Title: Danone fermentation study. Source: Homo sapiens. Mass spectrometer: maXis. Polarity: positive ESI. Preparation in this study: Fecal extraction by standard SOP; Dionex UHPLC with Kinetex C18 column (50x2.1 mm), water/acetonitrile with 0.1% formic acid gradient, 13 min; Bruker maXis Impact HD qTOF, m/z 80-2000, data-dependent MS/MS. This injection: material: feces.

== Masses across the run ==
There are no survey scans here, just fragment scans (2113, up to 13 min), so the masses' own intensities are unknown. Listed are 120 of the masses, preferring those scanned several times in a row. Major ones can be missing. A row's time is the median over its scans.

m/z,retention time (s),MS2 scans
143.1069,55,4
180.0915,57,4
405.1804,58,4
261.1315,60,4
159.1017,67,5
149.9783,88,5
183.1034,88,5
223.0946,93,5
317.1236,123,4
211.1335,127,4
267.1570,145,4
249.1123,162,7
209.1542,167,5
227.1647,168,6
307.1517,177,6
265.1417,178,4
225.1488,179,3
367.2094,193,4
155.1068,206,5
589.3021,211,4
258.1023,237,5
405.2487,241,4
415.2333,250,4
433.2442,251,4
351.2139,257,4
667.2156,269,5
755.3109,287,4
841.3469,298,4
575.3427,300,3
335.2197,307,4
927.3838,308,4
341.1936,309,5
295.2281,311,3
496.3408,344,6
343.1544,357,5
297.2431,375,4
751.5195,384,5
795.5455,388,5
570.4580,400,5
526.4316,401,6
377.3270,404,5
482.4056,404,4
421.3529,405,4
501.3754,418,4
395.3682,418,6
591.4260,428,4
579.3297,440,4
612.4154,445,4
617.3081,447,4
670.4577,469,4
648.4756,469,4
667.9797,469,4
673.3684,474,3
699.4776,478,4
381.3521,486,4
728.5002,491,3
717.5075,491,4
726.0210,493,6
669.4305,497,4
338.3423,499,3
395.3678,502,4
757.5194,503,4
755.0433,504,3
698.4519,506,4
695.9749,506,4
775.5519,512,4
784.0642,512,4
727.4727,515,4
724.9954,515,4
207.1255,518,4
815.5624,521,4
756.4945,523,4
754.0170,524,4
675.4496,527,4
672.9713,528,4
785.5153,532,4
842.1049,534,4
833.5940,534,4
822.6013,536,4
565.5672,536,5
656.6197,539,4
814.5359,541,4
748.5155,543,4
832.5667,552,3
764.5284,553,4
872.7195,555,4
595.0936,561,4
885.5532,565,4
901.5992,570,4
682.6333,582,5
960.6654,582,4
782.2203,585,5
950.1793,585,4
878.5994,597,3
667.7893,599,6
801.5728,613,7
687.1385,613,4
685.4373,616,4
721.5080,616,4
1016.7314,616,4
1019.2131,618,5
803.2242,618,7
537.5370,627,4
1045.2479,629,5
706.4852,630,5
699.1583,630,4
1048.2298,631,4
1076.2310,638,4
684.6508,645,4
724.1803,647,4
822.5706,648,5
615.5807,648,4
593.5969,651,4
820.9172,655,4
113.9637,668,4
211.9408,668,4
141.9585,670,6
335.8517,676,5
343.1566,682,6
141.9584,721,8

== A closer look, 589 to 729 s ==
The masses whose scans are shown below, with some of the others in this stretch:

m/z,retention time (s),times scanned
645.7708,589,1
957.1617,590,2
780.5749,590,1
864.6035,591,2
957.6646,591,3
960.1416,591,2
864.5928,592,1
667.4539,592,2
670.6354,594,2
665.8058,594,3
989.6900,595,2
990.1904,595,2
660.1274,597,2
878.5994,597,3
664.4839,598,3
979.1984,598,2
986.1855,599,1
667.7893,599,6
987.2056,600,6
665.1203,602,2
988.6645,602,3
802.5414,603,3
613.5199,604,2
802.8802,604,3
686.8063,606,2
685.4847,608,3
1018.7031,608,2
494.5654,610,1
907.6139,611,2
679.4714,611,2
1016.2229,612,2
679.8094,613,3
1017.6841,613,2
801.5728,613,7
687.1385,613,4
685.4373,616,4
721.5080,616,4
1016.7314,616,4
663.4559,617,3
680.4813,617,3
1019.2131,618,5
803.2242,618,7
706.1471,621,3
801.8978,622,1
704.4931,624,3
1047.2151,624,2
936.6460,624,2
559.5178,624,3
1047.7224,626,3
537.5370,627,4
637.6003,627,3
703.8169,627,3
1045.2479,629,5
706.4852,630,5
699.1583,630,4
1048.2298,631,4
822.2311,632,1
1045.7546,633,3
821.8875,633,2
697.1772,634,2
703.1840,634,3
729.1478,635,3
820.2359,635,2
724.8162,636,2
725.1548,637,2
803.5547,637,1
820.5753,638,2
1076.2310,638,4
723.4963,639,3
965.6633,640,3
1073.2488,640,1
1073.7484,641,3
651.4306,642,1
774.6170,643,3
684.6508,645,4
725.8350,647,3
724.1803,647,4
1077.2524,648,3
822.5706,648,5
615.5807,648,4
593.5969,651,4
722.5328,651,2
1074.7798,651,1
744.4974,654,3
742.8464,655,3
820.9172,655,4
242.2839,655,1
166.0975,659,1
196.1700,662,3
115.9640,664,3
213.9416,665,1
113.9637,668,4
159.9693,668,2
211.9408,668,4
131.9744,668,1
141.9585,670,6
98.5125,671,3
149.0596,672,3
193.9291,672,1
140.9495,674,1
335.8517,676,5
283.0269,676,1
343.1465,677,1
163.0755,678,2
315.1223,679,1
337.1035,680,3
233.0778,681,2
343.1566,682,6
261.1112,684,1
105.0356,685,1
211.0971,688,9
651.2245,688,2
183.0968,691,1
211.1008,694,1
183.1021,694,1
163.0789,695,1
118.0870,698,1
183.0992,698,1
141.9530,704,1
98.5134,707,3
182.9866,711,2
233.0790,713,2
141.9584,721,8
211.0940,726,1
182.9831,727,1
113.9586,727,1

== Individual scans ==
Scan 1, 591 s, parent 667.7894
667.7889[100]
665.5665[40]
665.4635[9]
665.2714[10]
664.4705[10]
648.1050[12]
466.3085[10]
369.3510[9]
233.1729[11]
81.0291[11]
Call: Likely inorganic or metal-containing ion. A better scan would help confirm this.

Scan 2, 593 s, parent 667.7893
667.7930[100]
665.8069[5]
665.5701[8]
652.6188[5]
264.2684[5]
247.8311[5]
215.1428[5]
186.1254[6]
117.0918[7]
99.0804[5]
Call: Likely inorganic or metal-containing ion. A better scan would help confirm this.

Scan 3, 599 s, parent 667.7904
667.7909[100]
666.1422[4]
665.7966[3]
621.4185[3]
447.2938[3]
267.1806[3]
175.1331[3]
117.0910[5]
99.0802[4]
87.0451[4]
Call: Likely inorganic or metal-containing ion. A better scan would help confirm this.

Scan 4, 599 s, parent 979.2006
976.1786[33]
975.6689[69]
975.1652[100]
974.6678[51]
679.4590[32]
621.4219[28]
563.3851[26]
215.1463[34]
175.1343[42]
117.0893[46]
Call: Unassigned.

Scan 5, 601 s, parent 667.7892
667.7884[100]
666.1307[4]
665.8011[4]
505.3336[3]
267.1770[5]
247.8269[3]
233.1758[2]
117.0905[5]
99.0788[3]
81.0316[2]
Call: Likely inorganic or metal-containing ion. A better scan would help confirm this.

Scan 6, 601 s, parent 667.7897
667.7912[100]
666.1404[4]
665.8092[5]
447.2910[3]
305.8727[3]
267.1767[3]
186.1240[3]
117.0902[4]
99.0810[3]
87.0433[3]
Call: Likely inorganic or metal-containing ion. A better scan would help confirm this.

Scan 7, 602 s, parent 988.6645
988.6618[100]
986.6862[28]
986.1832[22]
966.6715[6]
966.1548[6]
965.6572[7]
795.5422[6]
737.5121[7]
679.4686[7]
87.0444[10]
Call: Low-mass fragments fit 87.0444 C4H7O2+.

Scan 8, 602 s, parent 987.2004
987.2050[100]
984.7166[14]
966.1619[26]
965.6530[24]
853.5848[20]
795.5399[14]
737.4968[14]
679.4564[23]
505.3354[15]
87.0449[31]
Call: Low-mass fragments fit 87.0449 C4H7O2+.

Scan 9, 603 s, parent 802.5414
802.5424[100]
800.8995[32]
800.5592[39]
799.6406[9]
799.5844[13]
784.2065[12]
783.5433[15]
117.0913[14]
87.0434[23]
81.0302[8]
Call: Low-mass fragments fit 117.0913 C6H13O2+, 87.0434 C4H7O2+.

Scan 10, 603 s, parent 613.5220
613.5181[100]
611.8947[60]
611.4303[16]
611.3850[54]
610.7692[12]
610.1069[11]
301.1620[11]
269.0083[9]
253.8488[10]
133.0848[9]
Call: Tentative composition C40H69O4+. A better scan would help confirm this. Some main peaks are unassigned, so the spectrum may be mixed.

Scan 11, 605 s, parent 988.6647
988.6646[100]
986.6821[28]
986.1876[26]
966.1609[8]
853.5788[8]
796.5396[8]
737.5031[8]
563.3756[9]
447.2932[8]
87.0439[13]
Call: Low-mass fragments fit 87.0439 C4H7O2+.

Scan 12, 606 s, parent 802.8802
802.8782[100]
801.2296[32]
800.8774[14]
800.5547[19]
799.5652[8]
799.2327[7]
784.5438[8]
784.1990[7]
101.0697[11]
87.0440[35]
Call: Low-mass fragments fit 87.0440 C4H7O2+.

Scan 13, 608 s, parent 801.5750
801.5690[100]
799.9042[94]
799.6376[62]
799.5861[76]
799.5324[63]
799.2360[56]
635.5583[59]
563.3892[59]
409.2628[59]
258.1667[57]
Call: Tentative composition C43H82N2O9P+.

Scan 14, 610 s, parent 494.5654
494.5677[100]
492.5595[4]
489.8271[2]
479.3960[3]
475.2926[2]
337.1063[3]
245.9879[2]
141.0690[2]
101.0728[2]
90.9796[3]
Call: Tentative composition C34H72N+.

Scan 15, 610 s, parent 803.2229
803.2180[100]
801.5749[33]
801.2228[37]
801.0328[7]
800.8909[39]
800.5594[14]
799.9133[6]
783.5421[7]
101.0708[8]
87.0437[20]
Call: Low-mass fragments fit 101.0708 C4H9N2O+, 87.0437 C4H7O2+.

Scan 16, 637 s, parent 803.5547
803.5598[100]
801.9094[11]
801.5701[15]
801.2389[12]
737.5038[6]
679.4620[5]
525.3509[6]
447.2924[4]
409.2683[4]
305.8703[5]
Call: No annotation.

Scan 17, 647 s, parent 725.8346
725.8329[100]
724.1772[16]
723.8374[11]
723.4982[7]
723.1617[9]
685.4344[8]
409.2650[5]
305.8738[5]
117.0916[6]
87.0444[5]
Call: Low-mass fragments fit 117.0916 C6H13O2+, 87.0444 C4H7O2+.

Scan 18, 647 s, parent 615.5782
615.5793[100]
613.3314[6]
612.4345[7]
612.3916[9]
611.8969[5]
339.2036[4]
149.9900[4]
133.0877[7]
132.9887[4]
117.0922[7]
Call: Tentative composition C38H76N2NaO2+. This ion alone may not settle the call.

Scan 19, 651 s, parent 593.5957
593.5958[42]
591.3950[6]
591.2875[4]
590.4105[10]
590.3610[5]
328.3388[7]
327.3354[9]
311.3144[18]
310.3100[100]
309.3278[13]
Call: Tentatively CCCCCCCCCCCCCCCCCC(=O)NCCNC(=O)CCCCCCCCCCCCCCCCC or a related isomer (C38H76N2O2, [M+H]+). A better scan would help confirm this.
Peak formulas, by exact mass:
- 593.5958 C38H77N2O2+ (precursor)
- 327.3354 C20H43N2O+
- 310.3100 C20H40NO+
- 309.3278 C20H41N2+

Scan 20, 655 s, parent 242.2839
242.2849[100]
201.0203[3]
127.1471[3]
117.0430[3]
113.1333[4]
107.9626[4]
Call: The ion is C16H36N+.

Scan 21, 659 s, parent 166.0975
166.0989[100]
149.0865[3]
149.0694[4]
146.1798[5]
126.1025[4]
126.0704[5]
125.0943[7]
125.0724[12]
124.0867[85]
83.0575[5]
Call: Likely formula C8H11N3O ([M+H]+, ion C8H12N3O+). A better scan would help confirm this.
Candidates for C8H11N3O [M+H]+, with the chance of each:
- N-(4,6-dimethylpyrimidin-2-yl)acetamide, CC(=O)Nc1nc(C)cc(C)n1: 0.13
- something else: 0.87
Peak formulas, by exact mass:
- 166.0989 C8H12N3O+ (precursor)
- 124.0867 C6H10N3+ loss of C2H2O

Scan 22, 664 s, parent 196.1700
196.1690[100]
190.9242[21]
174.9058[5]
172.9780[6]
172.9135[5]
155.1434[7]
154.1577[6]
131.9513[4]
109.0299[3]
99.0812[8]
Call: Tentative composition C12H22NO+.

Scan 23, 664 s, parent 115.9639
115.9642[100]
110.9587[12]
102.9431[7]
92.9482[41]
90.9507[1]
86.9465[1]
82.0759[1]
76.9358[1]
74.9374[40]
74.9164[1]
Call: Likely inorganic or metal-containing ion.

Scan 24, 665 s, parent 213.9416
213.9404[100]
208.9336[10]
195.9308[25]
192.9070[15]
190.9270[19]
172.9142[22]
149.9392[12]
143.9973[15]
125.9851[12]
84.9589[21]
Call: Likely inorganic or metal-containing ion.

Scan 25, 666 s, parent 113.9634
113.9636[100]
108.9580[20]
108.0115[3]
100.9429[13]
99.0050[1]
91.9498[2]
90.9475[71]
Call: Likely inorganic or metal-containing ion.

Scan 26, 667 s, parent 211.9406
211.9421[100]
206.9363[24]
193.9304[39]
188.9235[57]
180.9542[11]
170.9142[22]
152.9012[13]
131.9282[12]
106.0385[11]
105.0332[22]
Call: Likely inorganic or metal-containing ion.

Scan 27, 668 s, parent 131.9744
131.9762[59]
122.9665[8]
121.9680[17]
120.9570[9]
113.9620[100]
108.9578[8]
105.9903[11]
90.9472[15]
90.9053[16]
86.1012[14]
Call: Likely inorganic or metal-containing ion.

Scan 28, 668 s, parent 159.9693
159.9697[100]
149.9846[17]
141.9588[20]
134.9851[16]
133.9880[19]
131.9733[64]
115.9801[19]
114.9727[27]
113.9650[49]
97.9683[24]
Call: Likely inorganic or metal-containing ion.

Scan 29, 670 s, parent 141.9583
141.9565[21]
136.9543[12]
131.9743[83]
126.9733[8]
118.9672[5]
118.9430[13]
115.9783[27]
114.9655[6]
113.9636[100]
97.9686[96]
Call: Likely inorganic or metal-containing ion.

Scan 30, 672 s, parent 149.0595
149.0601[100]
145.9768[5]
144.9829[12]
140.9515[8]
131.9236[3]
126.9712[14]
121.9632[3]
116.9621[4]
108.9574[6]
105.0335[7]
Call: Tentative composition C9H9O2+.

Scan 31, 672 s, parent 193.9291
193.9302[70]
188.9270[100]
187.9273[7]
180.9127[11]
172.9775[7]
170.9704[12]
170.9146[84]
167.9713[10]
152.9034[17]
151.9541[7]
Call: Likely inorganic or metal-containing ion.

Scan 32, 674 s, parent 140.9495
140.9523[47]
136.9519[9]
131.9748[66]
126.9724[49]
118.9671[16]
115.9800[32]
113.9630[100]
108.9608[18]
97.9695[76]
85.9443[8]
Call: Likely inorganic or metal-containing ion.

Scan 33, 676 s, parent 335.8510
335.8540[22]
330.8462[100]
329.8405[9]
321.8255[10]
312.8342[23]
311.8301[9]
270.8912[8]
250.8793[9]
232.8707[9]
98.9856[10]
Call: Likely inorganic or metal-containing ion.

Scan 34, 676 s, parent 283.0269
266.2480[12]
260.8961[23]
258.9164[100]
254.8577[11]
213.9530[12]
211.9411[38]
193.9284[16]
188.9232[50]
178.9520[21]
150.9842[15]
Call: Likely inorganic or metal-containing ion.

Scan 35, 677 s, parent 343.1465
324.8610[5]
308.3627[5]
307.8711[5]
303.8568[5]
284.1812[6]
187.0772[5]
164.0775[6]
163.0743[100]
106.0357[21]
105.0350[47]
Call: Tentative composition C19H23N2O2S+. A better scan would help confirm this.

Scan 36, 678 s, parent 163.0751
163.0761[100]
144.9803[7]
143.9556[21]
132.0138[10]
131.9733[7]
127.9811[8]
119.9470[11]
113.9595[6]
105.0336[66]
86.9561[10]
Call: Likely formula C10H10O2 ([M+H]+, ion C10H11O2+).

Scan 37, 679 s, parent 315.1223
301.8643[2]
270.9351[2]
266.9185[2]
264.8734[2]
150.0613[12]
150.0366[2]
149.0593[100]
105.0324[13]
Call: [M+H]+ of C18H18O5, probably Diethylene glycol dibenzoate, O=C(OCCOCCOC(=O)c1ccccc1)c1ccccc1. A better scan would help confirm this.
Candidates for C18H18O5 [M+H]+, with the chance of each:
- Diethylene glycol dibenzoate, O=C(OCCOCCOC(=O)c1ccccc1)c1ccccc1: 0.83
- something else: 0.17
Peak formulas, by exact mass:
- 149.0593 C9H9O2+

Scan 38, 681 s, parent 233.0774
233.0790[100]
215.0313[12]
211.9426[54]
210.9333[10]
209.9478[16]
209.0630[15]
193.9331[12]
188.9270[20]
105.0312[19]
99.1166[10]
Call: Tentative composition C11H14NaO4+. This ion alone may not settle the call. Some main peaks are unassigned, so the spectrum may be mixed.

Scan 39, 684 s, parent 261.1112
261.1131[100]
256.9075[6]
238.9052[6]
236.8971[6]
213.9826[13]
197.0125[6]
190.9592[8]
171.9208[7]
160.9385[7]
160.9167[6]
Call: Tentative composition C15H17O4+. A better scan would help confirm this.

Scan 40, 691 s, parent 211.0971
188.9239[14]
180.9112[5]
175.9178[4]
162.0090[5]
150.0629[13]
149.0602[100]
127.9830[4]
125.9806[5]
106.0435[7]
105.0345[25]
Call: [M+H]+ of C11H14O4, probably 2-(2-Hydroxyethoxy)ethyl benzoate, O=C(OCCOCCO)c1ccccc1. Likely class: Benzene and substituted derivatives. A better scan would help confirm this.
Candidates for C11H14O4 [M+H]+, with the chance of each:
- 2-(2-Hydroxyethoxy)ethyl benzoate, O=C(OCCOCCO)c1ccccc1: 0.72
- something else: 0.28
Peak formulas, by exact mass:
- 149.0602 C9H9O2+ loss of C2H6O2
- 105.0345 C7H5O+ benzoyl

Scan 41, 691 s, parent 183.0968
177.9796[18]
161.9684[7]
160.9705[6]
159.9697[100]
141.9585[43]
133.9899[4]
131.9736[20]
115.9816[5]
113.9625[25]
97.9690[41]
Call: Likely inorganic or metal-containing ion.

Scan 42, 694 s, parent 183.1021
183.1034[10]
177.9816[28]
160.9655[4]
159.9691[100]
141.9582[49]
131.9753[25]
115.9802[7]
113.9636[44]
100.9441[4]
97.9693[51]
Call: Likely inorganic or metal-containing ion.

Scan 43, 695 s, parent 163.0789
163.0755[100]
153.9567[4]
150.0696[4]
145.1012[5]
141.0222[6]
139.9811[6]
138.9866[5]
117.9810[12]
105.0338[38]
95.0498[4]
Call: Unknown.

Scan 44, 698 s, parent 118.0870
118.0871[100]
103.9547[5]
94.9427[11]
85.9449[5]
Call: Tentative composition C5H12NO2+.

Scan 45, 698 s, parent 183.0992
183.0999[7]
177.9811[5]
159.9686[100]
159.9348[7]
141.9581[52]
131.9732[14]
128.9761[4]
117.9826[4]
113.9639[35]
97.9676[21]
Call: Likely inorganic or metal-containing ion.

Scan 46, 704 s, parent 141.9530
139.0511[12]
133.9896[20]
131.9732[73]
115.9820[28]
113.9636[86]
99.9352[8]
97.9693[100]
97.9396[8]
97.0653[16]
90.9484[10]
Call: Likely inorganic or metal-containing ion.

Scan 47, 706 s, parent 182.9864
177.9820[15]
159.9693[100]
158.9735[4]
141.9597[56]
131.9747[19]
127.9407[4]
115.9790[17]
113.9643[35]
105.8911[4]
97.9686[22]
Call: Likely inorganic or metal-containing ion.

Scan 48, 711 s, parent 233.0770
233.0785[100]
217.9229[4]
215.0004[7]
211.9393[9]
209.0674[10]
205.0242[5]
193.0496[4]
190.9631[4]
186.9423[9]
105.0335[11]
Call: Tentative composition C11H14NaO4+. A better scan would help confirm this.

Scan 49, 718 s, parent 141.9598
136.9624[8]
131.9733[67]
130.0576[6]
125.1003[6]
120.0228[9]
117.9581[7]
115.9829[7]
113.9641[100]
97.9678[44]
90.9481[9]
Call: Likely inorganic or metal-containing ion.

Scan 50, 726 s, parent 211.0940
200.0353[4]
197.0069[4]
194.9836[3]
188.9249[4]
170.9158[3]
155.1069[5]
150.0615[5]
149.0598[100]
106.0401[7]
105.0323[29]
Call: Tentative composition C9H16NaO4+. A better scan would help confirm this.

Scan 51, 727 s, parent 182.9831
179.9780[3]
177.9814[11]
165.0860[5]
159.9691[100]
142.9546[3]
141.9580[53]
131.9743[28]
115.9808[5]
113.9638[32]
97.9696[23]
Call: Likely inorganic or metal-containing ion.

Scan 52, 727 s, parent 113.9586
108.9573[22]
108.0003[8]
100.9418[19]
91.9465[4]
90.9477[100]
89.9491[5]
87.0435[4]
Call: Likely inorganic or metal-containing ion. A better scan would help confirm this.

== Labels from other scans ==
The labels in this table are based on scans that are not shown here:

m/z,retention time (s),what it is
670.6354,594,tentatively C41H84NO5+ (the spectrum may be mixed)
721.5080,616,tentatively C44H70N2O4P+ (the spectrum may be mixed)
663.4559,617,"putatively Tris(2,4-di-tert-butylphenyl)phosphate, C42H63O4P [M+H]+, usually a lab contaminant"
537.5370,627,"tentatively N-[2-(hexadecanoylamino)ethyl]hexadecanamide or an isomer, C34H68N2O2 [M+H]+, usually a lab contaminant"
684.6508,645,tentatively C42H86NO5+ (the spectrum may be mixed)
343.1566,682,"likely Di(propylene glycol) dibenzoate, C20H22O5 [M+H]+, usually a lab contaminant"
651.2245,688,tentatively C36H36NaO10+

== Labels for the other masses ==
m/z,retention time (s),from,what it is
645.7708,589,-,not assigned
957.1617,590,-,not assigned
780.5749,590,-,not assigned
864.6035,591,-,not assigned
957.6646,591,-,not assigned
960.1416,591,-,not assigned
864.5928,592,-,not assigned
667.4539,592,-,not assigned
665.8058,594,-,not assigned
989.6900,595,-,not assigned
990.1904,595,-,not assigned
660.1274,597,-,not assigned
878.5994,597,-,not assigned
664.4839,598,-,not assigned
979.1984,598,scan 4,not assigned
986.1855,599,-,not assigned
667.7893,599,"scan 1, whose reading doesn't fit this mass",not assigned
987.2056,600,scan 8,not assigned
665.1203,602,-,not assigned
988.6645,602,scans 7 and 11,not assigned
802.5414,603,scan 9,not assigned
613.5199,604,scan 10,tentatively C40H69O4+ (the spectrum may be mixed)
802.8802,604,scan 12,not assigned
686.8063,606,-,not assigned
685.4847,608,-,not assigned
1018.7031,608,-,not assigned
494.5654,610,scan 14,tentatively C34H72N+
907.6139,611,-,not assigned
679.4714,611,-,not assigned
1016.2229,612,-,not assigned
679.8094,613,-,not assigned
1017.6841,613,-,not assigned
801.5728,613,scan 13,tentatively C43H82N2O9P+
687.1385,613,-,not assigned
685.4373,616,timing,"probably [M+Na]+ of the molecule that gives 663.4559 (putatively Tris(2,4-di-tert-butylphenyl)phosphate), usually a lab contaminant"
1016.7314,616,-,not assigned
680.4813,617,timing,"probably [M+NH4]+ of the molecule that gives 663.4559 (putatively Tris(2,4-di-tert-butylphenyl)phosphate), usually a lab contaminant"
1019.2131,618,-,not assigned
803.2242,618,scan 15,not assigned
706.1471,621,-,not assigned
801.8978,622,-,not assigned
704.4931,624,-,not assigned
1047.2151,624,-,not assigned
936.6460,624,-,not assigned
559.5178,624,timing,"probably [M+Na]+ of the molecule that gives 537.5370 (tentatively N-[2-(hexadecanoylamino)ethyl]hexadecanamide or an isomer), usually a lab contaminant"
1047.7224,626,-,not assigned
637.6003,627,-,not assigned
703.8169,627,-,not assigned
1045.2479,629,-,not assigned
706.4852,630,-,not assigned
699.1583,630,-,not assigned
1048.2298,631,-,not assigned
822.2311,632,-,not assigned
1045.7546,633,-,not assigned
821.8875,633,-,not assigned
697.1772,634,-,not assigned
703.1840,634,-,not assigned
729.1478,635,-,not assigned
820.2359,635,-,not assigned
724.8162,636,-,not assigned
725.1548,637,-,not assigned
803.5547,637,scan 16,not assigned
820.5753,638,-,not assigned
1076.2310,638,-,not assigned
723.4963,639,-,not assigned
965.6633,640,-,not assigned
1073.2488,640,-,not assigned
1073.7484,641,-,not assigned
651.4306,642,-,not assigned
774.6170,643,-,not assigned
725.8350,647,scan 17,not assigned
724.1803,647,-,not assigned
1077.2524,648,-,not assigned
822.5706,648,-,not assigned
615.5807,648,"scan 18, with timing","probably [M+Na]+ of the molecule that gives 593.5969 (C38H76N2O2), usually a lab contaminant"
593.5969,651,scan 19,"tentatively CCCCCCCCCCCCCCCCCC(=O)NCCNC(=O)CCCCCCCCCCCCCCCCC or an isomer, C38H76N2O2 [M+H]+, usually a lab contaminant"
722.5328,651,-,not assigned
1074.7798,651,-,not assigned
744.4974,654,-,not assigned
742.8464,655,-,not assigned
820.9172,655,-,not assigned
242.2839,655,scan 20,probably C16H36N+
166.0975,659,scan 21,probably C8H11N3O [M+H]+
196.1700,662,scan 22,tentatively C12H22NO+
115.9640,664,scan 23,probably an inorganic or metal-containing ion
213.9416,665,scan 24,probably an inorganic or metal-containing ion
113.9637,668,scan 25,probably an inorganic or metal-containing ion
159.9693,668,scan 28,probably an inorganic or metal-containing ion
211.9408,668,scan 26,probably an inorganic or metal-containing ion
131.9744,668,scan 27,probably an inorganic or metal-containing ion
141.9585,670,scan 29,probably an inorganic or metal-containing ion
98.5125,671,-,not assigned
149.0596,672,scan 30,tentatively C9H9O2+
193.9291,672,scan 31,probably an inorganic or metal-containing ion
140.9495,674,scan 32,probably an inorganic or metal-containing ion
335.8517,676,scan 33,probably an inorganic or metal-containing ion
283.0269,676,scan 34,probably an inorganic or metal-containing ion
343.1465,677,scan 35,tentatively C19H23N2O2S+
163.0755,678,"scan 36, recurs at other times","probably C10H10O2 [M+H]+ (perhaps background, or a peak's tail)"
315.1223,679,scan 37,"likely Diethylene glycol dibenzoate, C18H18O5 [M+H]+, usually a lab contaminant"
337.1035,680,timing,"probably [M+Na]+ of the molecule that gives 315.1223 (likely Diethylene glycol dibenzoate), usually a lab contaminant"
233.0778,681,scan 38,tentatively C11H14NaO4+ (the spectrum may be mixed)
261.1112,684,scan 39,tentatively C15H17O4+
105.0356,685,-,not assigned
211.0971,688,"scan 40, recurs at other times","likely 2-(2-Hydroxyethoxy)ethyl benzoate, C11H14O4 [M+H]+, usually a lab contaminant (perhaps background, or a peak's tail)"
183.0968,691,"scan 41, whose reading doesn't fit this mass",not assigned
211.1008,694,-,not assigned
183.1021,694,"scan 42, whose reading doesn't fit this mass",not assigned
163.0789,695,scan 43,not assigned
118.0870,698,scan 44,tentatively C5H12NO2+
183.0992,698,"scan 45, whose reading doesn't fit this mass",not assigned
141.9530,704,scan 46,probably an inorganic or metal-containing ion
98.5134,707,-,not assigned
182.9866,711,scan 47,probably an inorganic or metal-containing ion
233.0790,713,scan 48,tentatively C11H14NaO4+
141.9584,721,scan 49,probably an inorganic or metal-containing ion
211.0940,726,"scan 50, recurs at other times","tentatively C9H16NaO4+ (perhaps background, or a peak's tail)"
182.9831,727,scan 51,probably an inorganic or metal-containing ion
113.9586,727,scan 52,probably an inorganic or metal-containing ion

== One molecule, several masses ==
- At 617 s, 3 masses probably come from one molecule, putatively Tris(2,4-di-tert-butylphenyl)phosphate (C42H63O4P), usually a lab contaminant: 663.4559 [M+H]+, 685.4373 [M+Na]+ and 680.4813 [M+NH4]+.
- At 627 s, 2 masses probably come from one molecule, tentatively N-[2-(hexadecanoylamino)ethyl]hexadecanamide or an isomer (C34H68N2O2), usually a lab contaminant: 537.5370 [M+H]+ and 559.5178 [M+Na]+.
- At 651 s, 2 masses probably come from one molecule, tentatively CCCCCCCCCCCCCCCCCC(=O)NCCNC(=O)CCCCCCCCCCCCCCCCC or an isomer (C38H76N2O2), usually a lab contaminant: 593.5969 [M+H]+ and 615.5807 [M+Na]+.
- At 679 s, 2 masses probably come from one molecule, likely Diethylene glycol dibenzoate (C18H18O5), usually a lab contaminant: 315.1223 [M+H]+ and 337.1035 [M+Na]+.